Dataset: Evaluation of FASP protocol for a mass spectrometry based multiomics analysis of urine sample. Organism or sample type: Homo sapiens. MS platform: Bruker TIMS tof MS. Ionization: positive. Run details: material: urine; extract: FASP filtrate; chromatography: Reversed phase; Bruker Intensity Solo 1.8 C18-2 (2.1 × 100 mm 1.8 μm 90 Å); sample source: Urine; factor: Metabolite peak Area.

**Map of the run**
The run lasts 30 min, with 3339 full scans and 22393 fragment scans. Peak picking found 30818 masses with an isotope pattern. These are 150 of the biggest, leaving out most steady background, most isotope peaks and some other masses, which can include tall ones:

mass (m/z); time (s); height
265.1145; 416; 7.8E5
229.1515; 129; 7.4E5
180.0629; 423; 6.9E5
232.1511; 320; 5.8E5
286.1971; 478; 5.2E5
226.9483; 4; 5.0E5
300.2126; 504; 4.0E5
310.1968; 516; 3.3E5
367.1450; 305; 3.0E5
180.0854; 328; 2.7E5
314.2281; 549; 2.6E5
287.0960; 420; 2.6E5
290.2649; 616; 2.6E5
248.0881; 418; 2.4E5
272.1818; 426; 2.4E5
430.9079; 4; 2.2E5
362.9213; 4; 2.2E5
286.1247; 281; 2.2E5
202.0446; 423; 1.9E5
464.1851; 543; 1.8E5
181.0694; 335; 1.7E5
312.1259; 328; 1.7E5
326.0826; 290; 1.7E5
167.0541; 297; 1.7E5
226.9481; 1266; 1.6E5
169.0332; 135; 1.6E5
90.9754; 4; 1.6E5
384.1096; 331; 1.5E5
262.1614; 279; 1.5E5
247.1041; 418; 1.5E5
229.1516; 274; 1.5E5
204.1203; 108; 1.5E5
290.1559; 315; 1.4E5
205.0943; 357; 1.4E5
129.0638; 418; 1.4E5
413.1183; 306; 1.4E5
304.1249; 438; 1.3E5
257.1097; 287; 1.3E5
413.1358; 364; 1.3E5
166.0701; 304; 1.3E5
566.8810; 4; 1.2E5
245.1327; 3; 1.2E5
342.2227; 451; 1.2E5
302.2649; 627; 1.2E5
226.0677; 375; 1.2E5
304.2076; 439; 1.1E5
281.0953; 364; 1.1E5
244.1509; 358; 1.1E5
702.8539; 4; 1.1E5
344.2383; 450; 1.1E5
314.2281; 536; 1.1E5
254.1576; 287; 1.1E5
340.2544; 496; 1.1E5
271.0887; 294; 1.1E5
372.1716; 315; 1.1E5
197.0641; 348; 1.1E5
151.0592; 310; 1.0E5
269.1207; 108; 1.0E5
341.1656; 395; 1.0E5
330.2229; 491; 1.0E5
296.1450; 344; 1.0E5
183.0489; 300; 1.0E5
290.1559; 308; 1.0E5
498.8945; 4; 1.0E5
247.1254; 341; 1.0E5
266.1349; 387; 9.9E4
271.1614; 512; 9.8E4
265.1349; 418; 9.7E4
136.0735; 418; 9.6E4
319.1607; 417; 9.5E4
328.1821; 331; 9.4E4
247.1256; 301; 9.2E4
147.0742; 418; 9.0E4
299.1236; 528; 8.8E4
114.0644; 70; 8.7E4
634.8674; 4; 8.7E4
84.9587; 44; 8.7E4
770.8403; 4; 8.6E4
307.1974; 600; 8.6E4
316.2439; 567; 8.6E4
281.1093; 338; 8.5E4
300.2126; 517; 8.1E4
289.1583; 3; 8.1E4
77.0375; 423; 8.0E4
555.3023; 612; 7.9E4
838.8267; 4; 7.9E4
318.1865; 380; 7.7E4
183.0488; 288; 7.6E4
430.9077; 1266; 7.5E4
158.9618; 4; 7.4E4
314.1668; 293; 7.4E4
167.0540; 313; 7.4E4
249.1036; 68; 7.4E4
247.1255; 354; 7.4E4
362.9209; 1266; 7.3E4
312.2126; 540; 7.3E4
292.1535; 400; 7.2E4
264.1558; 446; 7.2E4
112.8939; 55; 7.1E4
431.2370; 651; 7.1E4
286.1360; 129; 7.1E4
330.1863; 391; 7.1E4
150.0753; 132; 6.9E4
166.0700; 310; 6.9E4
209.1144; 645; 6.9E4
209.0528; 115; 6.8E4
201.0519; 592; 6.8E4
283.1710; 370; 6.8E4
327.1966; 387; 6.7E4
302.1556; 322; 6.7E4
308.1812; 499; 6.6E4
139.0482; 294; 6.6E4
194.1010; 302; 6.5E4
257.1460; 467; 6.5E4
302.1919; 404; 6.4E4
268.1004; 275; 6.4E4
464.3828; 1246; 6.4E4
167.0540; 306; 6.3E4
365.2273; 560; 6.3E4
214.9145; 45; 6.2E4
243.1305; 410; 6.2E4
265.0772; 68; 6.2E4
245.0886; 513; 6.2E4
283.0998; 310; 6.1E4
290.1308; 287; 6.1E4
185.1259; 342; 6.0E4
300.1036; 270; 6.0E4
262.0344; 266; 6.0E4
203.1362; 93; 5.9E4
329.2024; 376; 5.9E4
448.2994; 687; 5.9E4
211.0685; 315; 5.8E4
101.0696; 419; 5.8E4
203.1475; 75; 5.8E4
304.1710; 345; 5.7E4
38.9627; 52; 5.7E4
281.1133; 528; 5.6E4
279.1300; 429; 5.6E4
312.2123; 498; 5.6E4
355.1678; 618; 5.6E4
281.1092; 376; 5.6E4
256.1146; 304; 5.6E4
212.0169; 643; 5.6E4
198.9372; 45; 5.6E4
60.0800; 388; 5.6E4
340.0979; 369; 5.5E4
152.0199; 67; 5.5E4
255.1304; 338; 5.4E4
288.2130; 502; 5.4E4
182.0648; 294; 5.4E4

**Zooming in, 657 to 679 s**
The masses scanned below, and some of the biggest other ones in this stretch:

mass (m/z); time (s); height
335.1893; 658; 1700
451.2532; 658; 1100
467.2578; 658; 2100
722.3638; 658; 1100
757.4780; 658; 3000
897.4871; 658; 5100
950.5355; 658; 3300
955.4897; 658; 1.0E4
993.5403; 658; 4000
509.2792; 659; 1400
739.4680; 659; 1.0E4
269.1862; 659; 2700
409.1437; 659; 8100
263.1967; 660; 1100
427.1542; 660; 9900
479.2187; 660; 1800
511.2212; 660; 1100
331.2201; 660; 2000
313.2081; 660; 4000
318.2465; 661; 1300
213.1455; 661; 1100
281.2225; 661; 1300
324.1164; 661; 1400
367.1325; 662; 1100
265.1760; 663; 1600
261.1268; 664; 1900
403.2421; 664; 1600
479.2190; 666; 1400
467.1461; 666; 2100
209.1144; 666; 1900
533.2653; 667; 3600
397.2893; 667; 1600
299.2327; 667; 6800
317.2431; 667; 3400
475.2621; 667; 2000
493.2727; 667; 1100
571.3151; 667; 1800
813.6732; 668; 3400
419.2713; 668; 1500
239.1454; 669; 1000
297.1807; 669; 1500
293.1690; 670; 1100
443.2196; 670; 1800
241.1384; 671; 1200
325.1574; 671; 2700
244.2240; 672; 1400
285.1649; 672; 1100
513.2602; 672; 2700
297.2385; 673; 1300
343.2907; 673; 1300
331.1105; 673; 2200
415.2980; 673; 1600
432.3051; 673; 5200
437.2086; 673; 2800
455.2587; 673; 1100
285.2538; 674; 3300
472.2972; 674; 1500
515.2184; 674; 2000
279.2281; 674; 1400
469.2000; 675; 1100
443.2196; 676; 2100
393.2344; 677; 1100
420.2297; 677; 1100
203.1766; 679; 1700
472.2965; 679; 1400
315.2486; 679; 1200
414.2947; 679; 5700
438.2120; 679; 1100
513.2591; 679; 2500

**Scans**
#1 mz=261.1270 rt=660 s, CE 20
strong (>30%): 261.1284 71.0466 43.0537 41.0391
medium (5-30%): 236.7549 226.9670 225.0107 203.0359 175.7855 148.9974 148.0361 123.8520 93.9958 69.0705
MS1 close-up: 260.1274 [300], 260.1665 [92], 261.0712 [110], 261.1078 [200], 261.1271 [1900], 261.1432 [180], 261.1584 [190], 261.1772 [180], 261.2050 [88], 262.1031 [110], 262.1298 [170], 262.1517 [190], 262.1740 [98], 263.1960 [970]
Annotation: Small ions: 69.0705 C5H9+, 43.0537 C3H7+, 41.0391 C3H5+.

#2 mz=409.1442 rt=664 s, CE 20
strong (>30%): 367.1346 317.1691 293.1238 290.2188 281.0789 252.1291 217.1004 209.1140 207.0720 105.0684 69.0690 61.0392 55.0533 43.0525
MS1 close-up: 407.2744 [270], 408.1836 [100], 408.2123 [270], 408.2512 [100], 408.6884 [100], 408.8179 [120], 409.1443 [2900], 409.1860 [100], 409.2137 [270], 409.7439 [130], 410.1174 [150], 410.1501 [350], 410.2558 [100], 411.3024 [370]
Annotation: Ion formula probably C20H25O9+. This ion alone may not settle the call.
Peak formulas, by exact mass: 43.0525 C3H7+ | 55.0533 C4H7+ | 69.0690 C5H9+ | 105.0684 C8H9+ | 209.1140 C12H17O3+ | 217.1004 C17H13+ | 281.0789 C17H13O4+ | 293.1238 C12H21O8+ | 367.1346 C18H23O8+ (C2H2O lost)

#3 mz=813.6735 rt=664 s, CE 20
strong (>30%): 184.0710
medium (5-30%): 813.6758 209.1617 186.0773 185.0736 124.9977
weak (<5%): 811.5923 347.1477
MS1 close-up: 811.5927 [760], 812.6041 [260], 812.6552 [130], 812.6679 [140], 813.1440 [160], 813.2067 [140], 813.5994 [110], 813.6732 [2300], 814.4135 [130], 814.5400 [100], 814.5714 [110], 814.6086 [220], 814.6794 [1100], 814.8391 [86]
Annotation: Likely the lipid SM 42:2;O2 (C47H93N2O6P, [M+H]+). This scan alone may not settle the call.
Peak formulas, by exact mass: 184.0710 C5H15NO4P+ | 209.1617 C12H21N2O+ | 813.6758 precursor

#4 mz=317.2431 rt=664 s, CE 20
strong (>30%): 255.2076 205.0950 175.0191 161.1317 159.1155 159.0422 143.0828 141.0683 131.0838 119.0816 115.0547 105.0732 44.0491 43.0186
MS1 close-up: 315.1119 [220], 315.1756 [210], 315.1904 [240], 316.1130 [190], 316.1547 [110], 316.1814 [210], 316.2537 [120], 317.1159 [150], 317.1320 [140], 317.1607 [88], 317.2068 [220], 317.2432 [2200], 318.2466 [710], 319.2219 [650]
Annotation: Ion formula C21H33O2+; adduct and structure open. This scan alone may not settle the call. Much of the strong signal is not assigned to this ion.

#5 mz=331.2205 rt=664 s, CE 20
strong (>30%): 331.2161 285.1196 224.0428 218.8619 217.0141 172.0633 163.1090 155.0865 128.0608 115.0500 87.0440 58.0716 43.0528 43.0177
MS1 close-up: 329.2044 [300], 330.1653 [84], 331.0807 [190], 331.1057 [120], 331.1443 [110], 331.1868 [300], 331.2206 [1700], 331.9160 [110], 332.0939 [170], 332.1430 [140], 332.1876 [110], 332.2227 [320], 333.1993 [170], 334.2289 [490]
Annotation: Ion formula probably C16H31N2O5+. This ion alone may not settle the call.
Peak formulas, by exact mass: 43.0177 C2H3O+ | 43.0528 C3H7+ | 87.0440 C4H7O2+ | 115.0500 C4H7N2O2+ | 155.0865 C12H11+ | 163.1090 C11H15O+

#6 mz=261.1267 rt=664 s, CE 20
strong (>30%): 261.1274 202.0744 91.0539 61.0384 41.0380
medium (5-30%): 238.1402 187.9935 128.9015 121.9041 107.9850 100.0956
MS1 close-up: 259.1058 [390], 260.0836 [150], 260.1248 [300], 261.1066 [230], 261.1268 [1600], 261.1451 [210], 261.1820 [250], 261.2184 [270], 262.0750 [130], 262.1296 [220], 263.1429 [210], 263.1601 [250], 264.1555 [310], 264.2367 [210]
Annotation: Small ions: 41.0380 C3H5+.

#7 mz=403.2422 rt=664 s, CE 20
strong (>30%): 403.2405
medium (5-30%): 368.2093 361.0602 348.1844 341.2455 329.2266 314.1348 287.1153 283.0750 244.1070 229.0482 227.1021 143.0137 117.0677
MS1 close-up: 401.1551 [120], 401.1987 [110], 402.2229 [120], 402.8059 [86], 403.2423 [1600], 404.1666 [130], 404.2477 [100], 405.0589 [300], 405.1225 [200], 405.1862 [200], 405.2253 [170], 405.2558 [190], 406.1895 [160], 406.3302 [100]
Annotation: Ion formula probably C22H36NaO5+. This ion alone may not settle the call.

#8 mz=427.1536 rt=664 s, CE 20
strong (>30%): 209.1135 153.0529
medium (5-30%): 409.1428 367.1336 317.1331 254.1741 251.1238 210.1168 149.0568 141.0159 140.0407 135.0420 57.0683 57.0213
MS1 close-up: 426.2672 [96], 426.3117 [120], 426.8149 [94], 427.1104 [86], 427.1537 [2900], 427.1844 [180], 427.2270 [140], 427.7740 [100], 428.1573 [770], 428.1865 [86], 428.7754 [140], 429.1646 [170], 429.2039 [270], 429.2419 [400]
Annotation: Ion formula probably C20H27O10+. This scan alone may not settle the call.
Peak formulas, by exact mass: 57.0683 C4H9+ | 135.0420 C8H7O2+ | 141.0159 C6H5O4+ | 153.0529 C8H9O3+ | 251.1238 C14H19O4+ | 317.1331 C18H21O5+ | 367.1336 C18H23O8+ (C2H4O2 lost) | 409.1428 C20H25O9+ (H2O lost)

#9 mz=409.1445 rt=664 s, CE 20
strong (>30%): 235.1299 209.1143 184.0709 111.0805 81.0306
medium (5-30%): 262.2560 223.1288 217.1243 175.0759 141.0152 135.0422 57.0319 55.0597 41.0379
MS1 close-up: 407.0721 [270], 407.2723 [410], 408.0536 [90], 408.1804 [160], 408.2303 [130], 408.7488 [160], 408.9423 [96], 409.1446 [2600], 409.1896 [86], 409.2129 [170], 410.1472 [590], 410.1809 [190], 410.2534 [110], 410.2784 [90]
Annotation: Elutes with scan 8, whose fragments include this mass, so it may be a piece broken off in the ion source. Going by this scan only: Small ions: 57.0319 C3H5O+, 41.0379 C3H5+.

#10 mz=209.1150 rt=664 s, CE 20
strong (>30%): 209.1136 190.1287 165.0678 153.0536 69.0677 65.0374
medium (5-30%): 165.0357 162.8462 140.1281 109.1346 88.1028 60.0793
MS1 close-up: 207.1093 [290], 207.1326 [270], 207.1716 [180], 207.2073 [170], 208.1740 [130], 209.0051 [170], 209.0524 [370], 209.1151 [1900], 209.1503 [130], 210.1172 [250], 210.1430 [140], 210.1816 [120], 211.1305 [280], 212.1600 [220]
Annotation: Ion formula probably C12H17O3+. This scan alone may not settle the call.
Ranked candidates for C12H16O3 [M+H]+: 0.24 3-tert-butyl-4-hydroxy-5-methylbenzoic acid, Cc1cc(C(=O)O)cc(C(C)(C)C)c1O | 0.76 not listed
Peak formulas, by exact mass: 65.0374 C5H5+ | 69.0677 C5H9+ | 153.0536 C8H9O3+ (C4H8 lost)

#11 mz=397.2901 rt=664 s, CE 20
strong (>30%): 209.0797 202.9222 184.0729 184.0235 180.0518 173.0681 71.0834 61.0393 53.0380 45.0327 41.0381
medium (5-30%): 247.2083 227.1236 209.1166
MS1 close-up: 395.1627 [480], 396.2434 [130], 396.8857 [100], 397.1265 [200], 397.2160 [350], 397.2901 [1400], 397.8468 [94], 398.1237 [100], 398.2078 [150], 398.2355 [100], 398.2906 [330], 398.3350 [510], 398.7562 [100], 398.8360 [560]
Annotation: Small ions: 71.0834 C5H11+, 45.0327 C2H5O+, 41.0381 C3H5+.

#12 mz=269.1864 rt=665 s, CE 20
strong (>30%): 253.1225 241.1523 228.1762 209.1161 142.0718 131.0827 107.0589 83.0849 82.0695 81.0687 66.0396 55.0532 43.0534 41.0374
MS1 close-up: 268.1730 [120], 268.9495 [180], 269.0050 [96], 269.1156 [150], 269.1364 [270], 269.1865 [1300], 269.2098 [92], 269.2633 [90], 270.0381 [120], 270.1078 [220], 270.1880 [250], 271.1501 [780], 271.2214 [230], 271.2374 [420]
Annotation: Ion formula probably C19H25O+. This scan alone may not settle the call. Much of the strong signal is not assigned to this ion.

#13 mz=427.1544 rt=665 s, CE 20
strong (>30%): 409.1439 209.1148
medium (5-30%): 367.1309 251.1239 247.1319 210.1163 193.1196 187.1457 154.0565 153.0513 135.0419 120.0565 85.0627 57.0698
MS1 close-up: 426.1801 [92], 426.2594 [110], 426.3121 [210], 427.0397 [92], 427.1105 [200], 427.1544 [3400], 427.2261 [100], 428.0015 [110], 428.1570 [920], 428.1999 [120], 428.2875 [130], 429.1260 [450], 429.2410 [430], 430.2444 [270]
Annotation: Ion formula probably C20H27O10+. This scan alone may not settle the call.
Peak formulas, by exact mass: 57.0698 C4H9+ | 85.0627 C5H9O+ | 135.0419 C8H7O2+ | 187.1457 C14H19+ | 193.1196 C12H17O2+ | 209.1148 C12H17O3+ | 247.1319 C15H19O3+ | 251.1239 C14H19O4+ | 409.1439 C20H25O9+ (H2O lost)

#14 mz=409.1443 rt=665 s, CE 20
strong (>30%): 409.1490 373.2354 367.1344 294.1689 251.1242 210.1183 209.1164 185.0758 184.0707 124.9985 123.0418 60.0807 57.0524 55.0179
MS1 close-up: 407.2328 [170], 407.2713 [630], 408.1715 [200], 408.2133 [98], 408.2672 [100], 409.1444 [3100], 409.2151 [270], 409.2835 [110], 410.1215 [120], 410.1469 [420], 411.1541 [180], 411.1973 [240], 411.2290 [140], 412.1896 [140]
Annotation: Appears at about the same time as scan 8, whose fragments include this mass, so it may be a piece broken off in the ion source. Going by this scan only: Precursor loses C2H2O to 367.1344. Small ions: 60.0807 C3H10N+, 55.0179 C3H3O+.

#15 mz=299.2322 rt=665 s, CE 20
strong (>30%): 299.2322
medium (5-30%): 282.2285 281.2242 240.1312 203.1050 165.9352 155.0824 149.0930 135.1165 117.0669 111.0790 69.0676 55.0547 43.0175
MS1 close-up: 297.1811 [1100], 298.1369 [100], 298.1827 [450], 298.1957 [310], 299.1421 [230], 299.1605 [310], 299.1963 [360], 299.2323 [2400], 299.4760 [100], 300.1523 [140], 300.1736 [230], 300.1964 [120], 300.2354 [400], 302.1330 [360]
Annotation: Ion formula probably C21H31O+. This scan alone may not settle the call.

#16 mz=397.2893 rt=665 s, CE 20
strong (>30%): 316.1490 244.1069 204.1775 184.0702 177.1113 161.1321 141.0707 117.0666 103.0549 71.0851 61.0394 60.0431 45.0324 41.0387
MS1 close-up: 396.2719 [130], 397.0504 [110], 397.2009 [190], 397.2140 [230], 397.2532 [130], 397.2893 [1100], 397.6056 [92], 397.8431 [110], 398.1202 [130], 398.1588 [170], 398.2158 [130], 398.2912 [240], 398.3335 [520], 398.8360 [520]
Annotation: Small ions: 71.0851 C5H11+, 60.0431 C2H6NO+, 45.0324 C2H5O+, 41.0387 C3H5+. The spectrum may be mixed.

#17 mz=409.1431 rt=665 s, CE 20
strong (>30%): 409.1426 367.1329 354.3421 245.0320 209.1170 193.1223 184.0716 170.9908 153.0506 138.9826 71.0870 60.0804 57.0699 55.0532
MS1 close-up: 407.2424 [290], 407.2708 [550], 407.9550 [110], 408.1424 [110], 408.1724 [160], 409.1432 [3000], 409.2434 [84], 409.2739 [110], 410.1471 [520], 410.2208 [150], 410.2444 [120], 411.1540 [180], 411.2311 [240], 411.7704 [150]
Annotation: Appears at about the same time as scan 8, which has this ion among its fragments, so it may be a piece formed before the scan. Going by this scan only: Precursor loses C2H2O to 367.1329. Small ions: 71.0870 C5H11+, 60.0804 C3H10N+, 57.0699 C4H9+, 55.0532 C4H7+.

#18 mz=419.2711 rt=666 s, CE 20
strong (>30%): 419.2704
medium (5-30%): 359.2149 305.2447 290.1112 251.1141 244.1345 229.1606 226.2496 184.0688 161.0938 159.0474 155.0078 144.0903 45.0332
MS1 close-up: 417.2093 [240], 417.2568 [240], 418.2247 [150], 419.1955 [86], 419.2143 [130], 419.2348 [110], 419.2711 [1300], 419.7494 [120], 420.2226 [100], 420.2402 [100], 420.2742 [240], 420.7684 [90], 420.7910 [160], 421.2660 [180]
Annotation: Small ions: 45.0332 C2H5O+.

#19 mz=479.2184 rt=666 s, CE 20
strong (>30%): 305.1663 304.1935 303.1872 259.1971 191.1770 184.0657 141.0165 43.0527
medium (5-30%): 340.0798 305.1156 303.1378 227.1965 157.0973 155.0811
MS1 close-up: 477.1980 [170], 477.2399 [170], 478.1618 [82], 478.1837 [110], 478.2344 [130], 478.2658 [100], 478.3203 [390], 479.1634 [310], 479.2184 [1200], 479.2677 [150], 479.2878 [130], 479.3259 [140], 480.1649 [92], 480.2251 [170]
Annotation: Precursor loses C6H8O6 to 303.1872. Small ions: 43.0527 C3H7+.

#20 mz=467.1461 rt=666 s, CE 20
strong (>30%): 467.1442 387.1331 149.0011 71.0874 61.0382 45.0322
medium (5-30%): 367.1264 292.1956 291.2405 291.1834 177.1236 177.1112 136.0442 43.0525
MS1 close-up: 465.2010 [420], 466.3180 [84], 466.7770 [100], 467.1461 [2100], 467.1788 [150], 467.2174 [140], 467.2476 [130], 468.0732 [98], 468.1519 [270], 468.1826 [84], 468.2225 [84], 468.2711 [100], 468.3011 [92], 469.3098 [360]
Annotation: Ion formula probably C20H28NaO11+. This scan alone may not settle the call.

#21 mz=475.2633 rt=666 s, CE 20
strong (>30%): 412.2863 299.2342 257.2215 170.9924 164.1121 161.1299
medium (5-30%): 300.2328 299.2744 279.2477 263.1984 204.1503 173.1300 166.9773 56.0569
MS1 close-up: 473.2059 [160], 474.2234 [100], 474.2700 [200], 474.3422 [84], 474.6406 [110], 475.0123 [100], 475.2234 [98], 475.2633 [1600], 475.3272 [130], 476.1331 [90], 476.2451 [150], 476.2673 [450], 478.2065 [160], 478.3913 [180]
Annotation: Precursor loses C6H8O6 to 299.2342.

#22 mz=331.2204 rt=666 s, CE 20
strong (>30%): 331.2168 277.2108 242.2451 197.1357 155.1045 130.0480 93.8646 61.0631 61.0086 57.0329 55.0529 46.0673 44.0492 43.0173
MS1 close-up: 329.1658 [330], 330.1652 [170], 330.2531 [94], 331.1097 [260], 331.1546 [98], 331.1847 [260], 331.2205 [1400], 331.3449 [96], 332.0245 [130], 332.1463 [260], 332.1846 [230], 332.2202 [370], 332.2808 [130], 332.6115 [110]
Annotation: Ion formula probably C16H31N2O5+. This ion alone may not settle the call.
Peak formulas, by exact mass: 43.0173 C2H3O+ | 44.0492 C2H6N+ | 55.0529 C4H7+ | 57.0329 C3H5O+ | 61.0631 C3H9O+ | 130.0480 C5H8NO3+ | 155.1045 C9H15O2+ | 277.2108 C13H29N2O4+ (C3H2O lost)

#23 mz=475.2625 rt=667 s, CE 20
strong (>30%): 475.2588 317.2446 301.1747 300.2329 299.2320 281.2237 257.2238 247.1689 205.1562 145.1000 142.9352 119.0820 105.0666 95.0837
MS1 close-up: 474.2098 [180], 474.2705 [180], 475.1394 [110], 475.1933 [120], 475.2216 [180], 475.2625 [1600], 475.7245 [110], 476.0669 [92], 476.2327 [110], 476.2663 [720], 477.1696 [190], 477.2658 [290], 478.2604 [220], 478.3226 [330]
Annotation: Precursor loses C6H8O6 to 299.2320. Candidate ion formulas, none certain: C22H39N2O9+ 0.11.

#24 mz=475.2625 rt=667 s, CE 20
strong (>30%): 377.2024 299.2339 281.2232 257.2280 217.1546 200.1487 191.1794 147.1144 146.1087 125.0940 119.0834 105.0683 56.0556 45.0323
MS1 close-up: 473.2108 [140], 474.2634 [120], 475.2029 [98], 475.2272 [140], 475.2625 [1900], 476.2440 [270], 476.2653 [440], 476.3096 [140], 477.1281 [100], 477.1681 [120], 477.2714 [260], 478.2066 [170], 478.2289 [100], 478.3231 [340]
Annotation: Ion formula probably C27H39O7+. This scan alone may not settle the call.
Peak formulas, by exact mass: 45.0323 C2H5O+ | 105.0683 C8H9+ | 119.0834 C9H11+ | 125.0940 C8H13O+ | 147.1144 C11H15+ | 191.1794 C14H23+ | 257.2280 C19H29+ | 281.2232 C21H29+ | 299.2339 C21H31O+

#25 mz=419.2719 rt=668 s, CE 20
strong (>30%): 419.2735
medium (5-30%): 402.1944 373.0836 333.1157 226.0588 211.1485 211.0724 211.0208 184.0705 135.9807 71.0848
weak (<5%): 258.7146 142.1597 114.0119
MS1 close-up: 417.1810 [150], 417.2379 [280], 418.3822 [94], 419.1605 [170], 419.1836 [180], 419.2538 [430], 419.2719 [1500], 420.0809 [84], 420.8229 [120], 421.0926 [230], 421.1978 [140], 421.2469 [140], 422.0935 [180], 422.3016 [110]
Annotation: Small ions: 142.1597 C9H20N+, 71.0848 C5H11+.

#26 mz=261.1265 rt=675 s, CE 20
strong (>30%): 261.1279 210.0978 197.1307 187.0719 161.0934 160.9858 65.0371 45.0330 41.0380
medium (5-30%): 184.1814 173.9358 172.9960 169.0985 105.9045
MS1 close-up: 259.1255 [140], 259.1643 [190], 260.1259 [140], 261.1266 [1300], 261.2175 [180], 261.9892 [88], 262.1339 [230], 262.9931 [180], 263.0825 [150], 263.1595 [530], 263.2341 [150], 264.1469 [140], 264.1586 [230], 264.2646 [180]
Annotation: Small ions: 45.0330 C2H5O+, 41.0380 C3H5+.

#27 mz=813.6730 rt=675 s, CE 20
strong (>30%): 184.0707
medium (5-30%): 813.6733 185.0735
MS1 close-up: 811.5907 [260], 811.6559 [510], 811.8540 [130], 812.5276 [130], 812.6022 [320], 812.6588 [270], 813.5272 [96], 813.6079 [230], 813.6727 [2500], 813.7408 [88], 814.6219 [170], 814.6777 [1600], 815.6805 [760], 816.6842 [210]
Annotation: A weak lead: SM 42:2;O2, C47H93N2O6P, [M+H]+.
Peak formulas, by exact mass: 184.0707 C5H15NO4P+ | 813.6733 precursor

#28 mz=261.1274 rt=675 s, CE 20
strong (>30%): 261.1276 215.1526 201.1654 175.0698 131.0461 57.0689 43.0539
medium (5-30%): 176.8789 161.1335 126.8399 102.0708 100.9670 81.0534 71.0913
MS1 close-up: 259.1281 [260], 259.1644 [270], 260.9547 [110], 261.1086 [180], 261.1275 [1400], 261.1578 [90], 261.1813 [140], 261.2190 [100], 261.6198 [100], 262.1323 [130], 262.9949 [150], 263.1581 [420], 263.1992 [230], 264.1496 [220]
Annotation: Small ions: 57.0689 C4H9+, 43.0539 C3H7+.

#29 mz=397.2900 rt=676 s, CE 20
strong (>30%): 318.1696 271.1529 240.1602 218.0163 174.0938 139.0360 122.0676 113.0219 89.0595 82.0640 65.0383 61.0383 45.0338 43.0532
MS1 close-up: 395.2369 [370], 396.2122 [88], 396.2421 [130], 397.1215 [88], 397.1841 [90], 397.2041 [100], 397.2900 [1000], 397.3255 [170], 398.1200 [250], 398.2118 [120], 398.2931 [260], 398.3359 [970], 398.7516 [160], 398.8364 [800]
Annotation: Small ions: 89.0595 C4H9O2+, 45.0338 C2H5O+, 43.0532 C3H7+. Often a marker: 89.0595 (polyethylene glycol unit); isomers are possible.

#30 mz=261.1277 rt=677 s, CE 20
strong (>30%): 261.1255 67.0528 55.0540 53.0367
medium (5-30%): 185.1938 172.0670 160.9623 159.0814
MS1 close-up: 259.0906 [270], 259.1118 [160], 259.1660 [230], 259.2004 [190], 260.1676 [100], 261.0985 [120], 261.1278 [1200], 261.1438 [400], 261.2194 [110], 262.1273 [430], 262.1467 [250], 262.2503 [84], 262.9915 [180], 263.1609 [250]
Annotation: Small ions: 55.0540 C4H7+.

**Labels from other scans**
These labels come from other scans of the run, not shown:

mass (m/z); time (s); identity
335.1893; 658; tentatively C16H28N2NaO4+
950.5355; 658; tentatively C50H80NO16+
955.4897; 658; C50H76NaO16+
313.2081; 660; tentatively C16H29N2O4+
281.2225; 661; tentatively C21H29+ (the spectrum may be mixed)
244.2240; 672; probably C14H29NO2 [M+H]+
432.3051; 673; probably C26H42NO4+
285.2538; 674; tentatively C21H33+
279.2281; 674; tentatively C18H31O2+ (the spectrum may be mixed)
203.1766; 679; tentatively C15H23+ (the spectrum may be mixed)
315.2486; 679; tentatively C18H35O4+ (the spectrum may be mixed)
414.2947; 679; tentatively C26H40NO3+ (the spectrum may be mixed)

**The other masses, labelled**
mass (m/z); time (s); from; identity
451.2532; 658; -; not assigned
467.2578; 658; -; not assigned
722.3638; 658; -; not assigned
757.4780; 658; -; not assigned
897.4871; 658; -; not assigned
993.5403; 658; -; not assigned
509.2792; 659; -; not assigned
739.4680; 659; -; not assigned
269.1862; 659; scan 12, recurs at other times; tentatively C19H25O+ (the spectrum may be mixed) (perhaps background, or a peak's tail)
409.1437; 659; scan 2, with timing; C20H25O9+, probably an in-source fragment of the molecule that gives 427.1542 (tentatively C20H27O10+)
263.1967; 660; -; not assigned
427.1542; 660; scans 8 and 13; tentatively C20H27O10+
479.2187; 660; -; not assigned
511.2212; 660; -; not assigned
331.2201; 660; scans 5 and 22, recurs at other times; tentatively C16H31N2O5+ (perhaps background, or a peak's tail)
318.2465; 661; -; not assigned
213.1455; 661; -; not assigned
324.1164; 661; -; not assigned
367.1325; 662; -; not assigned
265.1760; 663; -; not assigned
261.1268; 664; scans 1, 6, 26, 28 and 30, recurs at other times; not assigned (perhaps background, or a peak's tail)
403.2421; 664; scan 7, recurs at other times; tentatively C22H36NaO5+ (perhaps background, or a peak's tail)
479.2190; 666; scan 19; not assigned
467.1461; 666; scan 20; tentatively C20H28NaO11+
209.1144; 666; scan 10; tentatively C12H17O3+
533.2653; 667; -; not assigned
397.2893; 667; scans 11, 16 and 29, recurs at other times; not assigned (perhaps background, or a peak's tail)
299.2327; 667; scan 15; tentatively C21H31O+
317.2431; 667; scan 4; probably C21H33O2+ (the spectrum may be mixed)
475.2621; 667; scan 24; tentatively C27H39O7+
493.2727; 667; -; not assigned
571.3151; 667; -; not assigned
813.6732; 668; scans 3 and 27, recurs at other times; likely SM 42:2;O2, C47H93N2O6P [M+H]+ (perhaps background, or a peak's tail)
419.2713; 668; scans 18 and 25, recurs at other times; not assigned (perhaps background, or a peak's tail)
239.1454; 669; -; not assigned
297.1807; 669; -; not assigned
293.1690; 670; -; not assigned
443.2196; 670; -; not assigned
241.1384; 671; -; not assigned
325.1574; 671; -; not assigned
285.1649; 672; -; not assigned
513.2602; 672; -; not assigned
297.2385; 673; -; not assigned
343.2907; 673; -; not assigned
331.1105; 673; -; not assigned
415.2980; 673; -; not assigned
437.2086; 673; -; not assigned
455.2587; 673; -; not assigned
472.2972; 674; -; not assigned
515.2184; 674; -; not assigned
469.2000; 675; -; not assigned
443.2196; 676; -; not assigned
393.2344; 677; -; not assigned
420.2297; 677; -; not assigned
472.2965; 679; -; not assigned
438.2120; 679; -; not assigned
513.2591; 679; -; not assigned